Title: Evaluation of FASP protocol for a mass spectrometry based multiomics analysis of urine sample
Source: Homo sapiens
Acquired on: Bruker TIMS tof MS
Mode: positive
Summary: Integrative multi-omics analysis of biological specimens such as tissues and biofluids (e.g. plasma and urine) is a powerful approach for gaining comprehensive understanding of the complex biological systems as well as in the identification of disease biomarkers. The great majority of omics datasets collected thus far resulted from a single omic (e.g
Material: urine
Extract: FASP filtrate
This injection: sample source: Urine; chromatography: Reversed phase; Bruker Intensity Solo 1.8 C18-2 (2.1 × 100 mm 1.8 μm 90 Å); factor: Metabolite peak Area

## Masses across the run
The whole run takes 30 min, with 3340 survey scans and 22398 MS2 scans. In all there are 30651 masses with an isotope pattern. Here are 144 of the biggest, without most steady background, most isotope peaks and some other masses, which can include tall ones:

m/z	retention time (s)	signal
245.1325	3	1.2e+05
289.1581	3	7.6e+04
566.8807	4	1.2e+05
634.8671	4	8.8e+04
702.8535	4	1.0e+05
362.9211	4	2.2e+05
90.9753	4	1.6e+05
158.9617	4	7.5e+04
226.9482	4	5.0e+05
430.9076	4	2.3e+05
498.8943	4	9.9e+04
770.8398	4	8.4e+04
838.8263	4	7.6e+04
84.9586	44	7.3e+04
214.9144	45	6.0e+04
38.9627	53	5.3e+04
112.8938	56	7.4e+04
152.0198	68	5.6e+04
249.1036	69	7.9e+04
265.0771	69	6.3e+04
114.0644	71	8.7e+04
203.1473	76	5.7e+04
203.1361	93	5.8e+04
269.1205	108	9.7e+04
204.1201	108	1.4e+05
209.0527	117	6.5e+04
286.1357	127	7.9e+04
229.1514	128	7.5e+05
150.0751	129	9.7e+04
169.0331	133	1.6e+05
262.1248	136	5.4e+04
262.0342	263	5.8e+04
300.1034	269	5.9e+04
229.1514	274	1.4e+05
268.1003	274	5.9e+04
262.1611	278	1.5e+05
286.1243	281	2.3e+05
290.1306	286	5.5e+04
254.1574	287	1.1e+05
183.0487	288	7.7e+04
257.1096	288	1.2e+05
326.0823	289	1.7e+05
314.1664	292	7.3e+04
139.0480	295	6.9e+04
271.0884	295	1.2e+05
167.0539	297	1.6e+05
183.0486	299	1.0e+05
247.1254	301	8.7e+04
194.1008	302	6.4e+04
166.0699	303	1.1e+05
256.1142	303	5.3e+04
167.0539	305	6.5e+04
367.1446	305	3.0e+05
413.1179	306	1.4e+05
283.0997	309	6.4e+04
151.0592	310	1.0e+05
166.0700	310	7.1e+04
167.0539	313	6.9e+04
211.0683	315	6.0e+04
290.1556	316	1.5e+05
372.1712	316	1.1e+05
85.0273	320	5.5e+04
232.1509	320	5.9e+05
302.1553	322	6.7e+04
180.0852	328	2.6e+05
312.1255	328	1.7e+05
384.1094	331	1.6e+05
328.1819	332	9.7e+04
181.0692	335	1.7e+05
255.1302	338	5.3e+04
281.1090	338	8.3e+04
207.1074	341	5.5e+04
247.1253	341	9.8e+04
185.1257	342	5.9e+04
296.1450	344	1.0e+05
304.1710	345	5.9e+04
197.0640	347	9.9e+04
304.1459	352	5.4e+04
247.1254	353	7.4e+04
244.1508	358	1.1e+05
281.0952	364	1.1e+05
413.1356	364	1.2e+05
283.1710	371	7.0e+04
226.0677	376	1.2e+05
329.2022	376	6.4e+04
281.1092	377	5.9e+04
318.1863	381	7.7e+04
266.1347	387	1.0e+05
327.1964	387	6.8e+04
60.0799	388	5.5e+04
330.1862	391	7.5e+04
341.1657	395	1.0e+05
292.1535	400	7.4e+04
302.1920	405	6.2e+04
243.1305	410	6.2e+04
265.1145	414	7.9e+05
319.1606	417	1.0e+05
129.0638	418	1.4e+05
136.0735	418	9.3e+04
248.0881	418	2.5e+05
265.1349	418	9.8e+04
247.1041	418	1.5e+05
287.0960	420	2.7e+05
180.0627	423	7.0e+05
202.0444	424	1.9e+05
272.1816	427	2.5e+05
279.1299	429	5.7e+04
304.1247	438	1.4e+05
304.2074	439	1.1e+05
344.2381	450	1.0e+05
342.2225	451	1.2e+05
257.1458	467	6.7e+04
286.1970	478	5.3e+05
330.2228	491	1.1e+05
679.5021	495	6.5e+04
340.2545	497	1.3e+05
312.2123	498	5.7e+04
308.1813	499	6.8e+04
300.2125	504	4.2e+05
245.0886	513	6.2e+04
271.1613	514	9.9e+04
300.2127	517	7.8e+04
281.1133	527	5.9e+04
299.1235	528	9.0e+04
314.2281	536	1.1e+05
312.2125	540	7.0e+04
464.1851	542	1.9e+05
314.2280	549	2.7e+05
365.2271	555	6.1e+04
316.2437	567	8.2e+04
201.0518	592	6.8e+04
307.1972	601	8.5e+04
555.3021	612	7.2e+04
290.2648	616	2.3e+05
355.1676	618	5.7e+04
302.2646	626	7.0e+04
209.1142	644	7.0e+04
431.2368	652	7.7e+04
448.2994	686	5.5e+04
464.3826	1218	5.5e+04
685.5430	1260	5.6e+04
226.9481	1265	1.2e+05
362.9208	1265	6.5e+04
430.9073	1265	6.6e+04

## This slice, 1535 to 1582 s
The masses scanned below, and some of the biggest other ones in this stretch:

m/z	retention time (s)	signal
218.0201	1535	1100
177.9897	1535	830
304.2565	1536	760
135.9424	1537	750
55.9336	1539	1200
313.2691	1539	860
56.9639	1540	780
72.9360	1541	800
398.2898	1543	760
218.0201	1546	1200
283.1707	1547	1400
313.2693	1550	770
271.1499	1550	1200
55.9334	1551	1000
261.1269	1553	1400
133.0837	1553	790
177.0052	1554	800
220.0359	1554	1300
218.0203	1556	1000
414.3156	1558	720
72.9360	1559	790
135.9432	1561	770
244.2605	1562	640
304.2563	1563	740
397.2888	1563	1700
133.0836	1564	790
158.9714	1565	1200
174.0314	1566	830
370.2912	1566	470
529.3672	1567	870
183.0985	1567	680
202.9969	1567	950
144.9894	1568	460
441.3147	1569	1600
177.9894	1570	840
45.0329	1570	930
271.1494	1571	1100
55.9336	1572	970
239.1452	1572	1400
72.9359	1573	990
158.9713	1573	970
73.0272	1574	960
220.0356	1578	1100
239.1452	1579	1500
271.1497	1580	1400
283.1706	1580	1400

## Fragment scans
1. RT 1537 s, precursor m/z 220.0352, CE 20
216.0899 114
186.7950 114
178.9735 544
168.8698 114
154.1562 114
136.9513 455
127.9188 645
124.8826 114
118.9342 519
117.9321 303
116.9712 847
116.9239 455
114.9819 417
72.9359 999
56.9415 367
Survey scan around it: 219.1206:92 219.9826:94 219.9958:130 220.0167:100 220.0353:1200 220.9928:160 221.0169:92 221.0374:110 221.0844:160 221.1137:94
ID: Reads as inorganic or metal-containing ion. Estimated probability 0.65.

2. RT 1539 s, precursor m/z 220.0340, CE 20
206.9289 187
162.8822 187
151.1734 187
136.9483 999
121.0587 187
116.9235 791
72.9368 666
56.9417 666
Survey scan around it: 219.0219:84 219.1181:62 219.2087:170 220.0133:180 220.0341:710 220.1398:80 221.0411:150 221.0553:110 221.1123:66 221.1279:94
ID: Reads as inorganic or metal-containing ion. Estimated probability 0.65.

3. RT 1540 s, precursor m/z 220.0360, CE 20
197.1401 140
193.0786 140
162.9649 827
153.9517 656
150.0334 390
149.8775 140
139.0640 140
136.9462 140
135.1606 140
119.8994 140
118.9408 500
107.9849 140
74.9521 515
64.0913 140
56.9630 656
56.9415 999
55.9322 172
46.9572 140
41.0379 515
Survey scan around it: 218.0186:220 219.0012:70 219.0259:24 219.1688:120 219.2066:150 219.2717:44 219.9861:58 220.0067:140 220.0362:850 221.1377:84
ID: Reads as inorganic or metal-containing ion. Estimated probability 0.65.

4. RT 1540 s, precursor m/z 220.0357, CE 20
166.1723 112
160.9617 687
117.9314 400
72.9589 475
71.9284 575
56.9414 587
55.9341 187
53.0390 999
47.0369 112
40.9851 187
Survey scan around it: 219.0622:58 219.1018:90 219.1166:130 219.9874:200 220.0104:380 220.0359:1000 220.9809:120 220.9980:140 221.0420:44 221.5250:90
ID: Reads as inorganic or metal-containing ion. Estimated probability 0.65.

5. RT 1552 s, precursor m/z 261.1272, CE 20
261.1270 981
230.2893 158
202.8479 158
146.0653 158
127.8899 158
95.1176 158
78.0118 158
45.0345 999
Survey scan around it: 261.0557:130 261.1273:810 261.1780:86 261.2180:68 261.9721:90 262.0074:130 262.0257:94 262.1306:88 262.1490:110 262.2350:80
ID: Ion C10H22NaO6+, likely [M+Na]+ of C10H22O6; structure open. Another ion of the same compound would help confirm this. Estimated probability 0.91.

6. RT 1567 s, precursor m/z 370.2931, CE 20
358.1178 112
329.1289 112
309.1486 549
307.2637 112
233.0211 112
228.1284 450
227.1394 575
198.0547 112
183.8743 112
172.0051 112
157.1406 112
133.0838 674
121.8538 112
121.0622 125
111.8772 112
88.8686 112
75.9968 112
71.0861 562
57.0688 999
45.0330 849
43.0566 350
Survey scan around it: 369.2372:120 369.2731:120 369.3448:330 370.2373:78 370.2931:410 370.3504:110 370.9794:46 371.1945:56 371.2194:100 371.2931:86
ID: Best ion formula, uncertain: C21H40NO4+. A better scan would help confirm this.

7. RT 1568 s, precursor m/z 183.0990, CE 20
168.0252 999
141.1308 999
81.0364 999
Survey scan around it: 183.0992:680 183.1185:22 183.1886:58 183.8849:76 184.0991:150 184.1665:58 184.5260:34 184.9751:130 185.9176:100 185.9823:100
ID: Best ion formula, uncertain: C10H15O3+. A better scan would help confirm this. Some main peaks are unassigned, so the spectrum may be mixed.

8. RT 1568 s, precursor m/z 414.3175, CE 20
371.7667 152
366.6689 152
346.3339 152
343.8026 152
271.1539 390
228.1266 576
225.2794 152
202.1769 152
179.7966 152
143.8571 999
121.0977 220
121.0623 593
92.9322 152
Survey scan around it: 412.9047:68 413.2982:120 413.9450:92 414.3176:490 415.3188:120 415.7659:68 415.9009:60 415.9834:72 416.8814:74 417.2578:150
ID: Best ion formula, uncertain: C23H44NO5+. This spectrum alone may not be enough to confirm it. Some main peaks are unassigned, so the spectrum may be mixed.

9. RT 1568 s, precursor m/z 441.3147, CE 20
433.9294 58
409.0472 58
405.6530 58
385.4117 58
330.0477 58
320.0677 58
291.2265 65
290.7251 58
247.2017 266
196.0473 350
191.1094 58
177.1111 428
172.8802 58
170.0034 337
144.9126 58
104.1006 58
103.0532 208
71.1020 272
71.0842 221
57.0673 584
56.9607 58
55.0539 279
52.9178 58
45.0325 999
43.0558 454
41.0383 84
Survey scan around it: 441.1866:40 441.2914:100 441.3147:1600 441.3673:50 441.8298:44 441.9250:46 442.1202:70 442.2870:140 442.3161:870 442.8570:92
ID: Fragments with one fitting formula: 71.0842 C5H11+, 55.0539 C4H7+, 45.0325 C2H5O+, 43.0558 C3H7+, 41.0383 C3H5+. No formula scored well. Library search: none.

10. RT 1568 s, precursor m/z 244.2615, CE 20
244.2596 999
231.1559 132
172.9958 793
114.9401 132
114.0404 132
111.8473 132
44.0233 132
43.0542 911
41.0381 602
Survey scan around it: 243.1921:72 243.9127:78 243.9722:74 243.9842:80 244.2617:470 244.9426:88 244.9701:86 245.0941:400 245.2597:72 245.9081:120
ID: Fragments with one fitting formula: 43.0542 C3H7+, 41.0381 C3H5+. No formula scored well. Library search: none.

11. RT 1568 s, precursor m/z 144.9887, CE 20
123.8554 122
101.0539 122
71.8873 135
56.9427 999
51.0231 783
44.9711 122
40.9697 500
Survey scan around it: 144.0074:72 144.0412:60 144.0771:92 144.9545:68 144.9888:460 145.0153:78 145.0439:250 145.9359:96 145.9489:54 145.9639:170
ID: Reads as inorganic or metal-containing ion. Estimated probability 0.65.

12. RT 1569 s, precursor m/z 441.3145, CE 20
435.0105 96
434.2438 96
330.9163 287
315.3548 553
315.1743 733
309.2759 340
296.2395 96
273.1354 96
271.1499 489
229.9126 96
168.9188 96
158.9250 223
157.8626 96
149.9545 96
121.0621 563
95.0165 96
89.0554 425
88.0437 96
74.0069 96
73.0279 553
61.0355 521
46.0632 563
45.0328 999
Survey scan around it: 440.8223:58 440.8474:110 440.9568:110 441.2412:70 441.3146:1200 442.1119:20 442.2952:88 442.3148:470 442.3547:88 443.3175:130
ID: Losses from the precursor: C5H8O4 to 309.2759. Fragments with one fitting formula: 73.0279 C3H5O2+, 46.0632 C2H8N+, 45.0328 C2H5O+. No formula scored well. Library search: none.

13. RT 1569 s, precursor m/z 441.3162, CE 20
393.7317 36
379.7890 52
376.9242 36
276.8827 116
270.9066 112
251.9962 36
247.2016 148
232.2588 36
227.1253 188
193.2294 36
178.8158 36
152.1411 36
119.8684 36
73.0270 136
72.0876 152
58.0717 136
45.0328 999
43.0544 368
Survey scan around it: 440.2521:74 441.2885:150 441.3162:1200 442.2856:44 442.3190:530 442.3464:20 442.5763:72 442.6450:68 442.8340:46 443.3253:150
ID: Fragments with one fitting formula: 73.0270 C3H5O2+, 45.0328 C2H5O+, 43.0544 C3H7+. Tentative formulas, best first: C25H45O6+, score 0.25. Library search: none.

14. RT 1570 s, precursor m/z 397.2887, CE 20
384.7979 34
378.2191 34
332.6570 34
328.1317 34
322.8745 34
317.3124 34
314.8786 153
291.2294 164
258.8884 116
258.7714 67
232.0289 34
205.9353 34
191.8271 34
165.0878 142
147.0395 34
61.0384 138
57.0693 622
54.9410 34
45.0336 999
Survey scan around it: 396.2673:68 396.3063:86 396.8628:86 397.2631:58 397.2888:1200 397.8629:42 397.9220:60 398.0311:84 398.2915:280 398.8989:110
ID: Fragments with one fitting formula: 57.0693 C4H9+, 45.0336 C2H5O+. No formula scored well. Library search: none.

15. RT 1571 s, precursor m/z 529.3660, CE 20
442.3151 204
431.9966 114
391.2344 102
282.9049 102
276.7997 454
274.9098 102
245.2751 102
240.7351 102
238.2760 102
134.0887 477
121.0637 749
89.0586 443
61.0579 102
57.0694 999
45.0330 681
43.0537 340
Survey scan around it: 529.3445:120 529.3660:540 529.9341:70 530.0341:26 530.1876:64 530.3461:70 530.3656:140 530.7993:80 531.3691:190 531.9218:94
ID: Fragments with one fitting formula: 89.0586 C4H9O2+, 57.0694 C4H9+, 45.0330 C2H5O+, 43.0537 C3H7+. Often a marker: 89.0586 (polyethylene glycol unit); isomers are possible. No formula scored well. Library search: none.

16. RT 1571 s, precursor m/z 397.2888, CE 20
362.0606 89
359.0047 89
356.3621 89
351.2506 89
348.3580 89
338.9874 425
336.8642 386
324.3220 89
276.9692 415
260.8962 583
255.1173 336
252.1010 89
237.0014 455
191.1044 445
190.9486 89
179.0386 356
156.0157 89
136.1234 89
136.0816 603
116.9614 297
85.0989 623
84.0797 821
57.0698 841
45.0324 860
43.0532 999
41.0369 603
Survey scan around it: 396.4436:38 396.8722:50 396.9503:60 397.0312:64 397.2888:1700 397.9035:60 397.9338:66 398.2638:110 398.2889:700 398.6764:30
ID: Fragments with one fitting formula: 85.0989 C6H13+, 84.0797 C5H10N+, 57.0698 C4H9+, 45.0324 C2H5O+, 43.0532 C3H7+. Often a marker: 84.0797 (lysine or pipecolate immonium); isomers are possible. No formula scored well. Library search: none.

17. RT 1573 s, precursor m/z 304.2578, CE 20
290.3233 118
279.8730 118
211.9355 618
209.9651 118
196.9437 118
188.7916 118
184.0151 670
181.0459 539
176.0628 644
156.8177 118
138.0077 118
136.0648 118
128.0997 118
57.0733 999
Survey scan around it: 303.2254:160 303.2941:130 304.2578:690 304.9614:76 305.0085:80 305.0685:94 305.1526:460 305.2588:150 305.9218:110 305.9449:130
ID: The ion is C18H35NNaO+. Another ion of the same compound would help confirm this. Some main peaks are unassigned, so the spectrum may be mixed.

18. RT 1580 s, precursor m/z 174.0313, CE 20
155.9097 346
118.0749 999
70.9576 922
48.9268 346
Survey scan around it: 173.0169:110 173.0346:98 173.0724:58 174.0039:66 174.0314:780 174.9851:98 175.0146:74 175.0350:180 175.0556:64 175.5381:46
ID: Reads as inorganic or metal-containing ion. Estimated probability 0.65.

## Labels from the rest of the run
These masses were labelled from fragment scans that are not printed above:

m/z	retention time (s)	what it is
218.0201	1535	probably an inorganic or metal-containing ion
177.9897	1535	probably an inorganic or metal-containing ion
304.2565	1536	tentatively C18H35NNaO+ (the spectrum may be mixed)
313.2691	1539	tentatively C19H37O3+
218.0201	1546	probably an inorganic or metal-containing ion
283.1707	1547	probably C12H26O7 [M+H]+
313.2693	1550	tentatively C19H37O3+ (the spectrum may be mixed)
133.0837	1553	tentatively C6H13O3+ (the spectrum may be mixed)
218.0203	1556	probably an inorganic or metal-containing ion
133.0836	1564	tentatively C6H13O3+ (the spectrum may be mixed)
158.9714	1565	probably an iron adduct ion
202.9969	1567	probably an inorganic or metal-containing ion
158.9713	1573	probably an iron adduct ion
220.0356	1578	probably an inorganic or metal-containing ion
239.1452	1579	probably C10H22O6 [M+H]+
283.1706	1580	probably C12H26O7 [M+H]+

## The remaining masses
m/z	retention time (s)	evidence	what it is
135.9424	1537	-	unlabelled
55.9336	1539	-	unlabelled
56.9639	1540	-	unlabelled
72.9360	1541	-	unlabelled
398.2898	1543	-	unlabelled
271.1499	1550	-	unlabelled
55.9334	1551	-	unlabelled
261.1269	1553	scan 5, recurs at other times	probably C10H22O6 [M+Na]+ (perhaps background, or a peak's tail)
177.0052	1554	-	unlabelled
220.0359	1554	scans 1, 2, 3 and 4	probably an inorganic or metal-containing ion
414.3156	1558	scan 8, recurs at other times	tentatively C23H44NO5+ (the spectrum may be mixed) (perhaps background, or a peak's tail)
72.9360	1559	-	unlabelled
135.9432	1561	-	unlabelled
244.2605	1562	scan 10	unlabelled
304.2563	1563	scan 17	probably C18H35NNaO+ (the spectrum may be mixed)
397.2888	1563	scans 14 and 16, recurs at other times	unlabelled (perhaps background, or a peak's tail)
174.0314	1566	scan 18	probably an inorganic or metal-containing ion
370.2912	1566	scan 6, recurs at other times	tentatively C21H40NO4+ (perhaps background, or a peak's tail)
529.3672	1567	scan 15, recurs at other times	unlabelled (perhaps background, or a peak's tail)
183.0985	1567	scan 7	tentatively C10H15O3+ (the spectrum may be mixed)
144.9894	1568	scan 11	probably an inorganic or metal-containing ion
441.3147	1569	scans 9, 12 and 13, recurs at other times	unlabelled (perhaps background, or a peak's tail)
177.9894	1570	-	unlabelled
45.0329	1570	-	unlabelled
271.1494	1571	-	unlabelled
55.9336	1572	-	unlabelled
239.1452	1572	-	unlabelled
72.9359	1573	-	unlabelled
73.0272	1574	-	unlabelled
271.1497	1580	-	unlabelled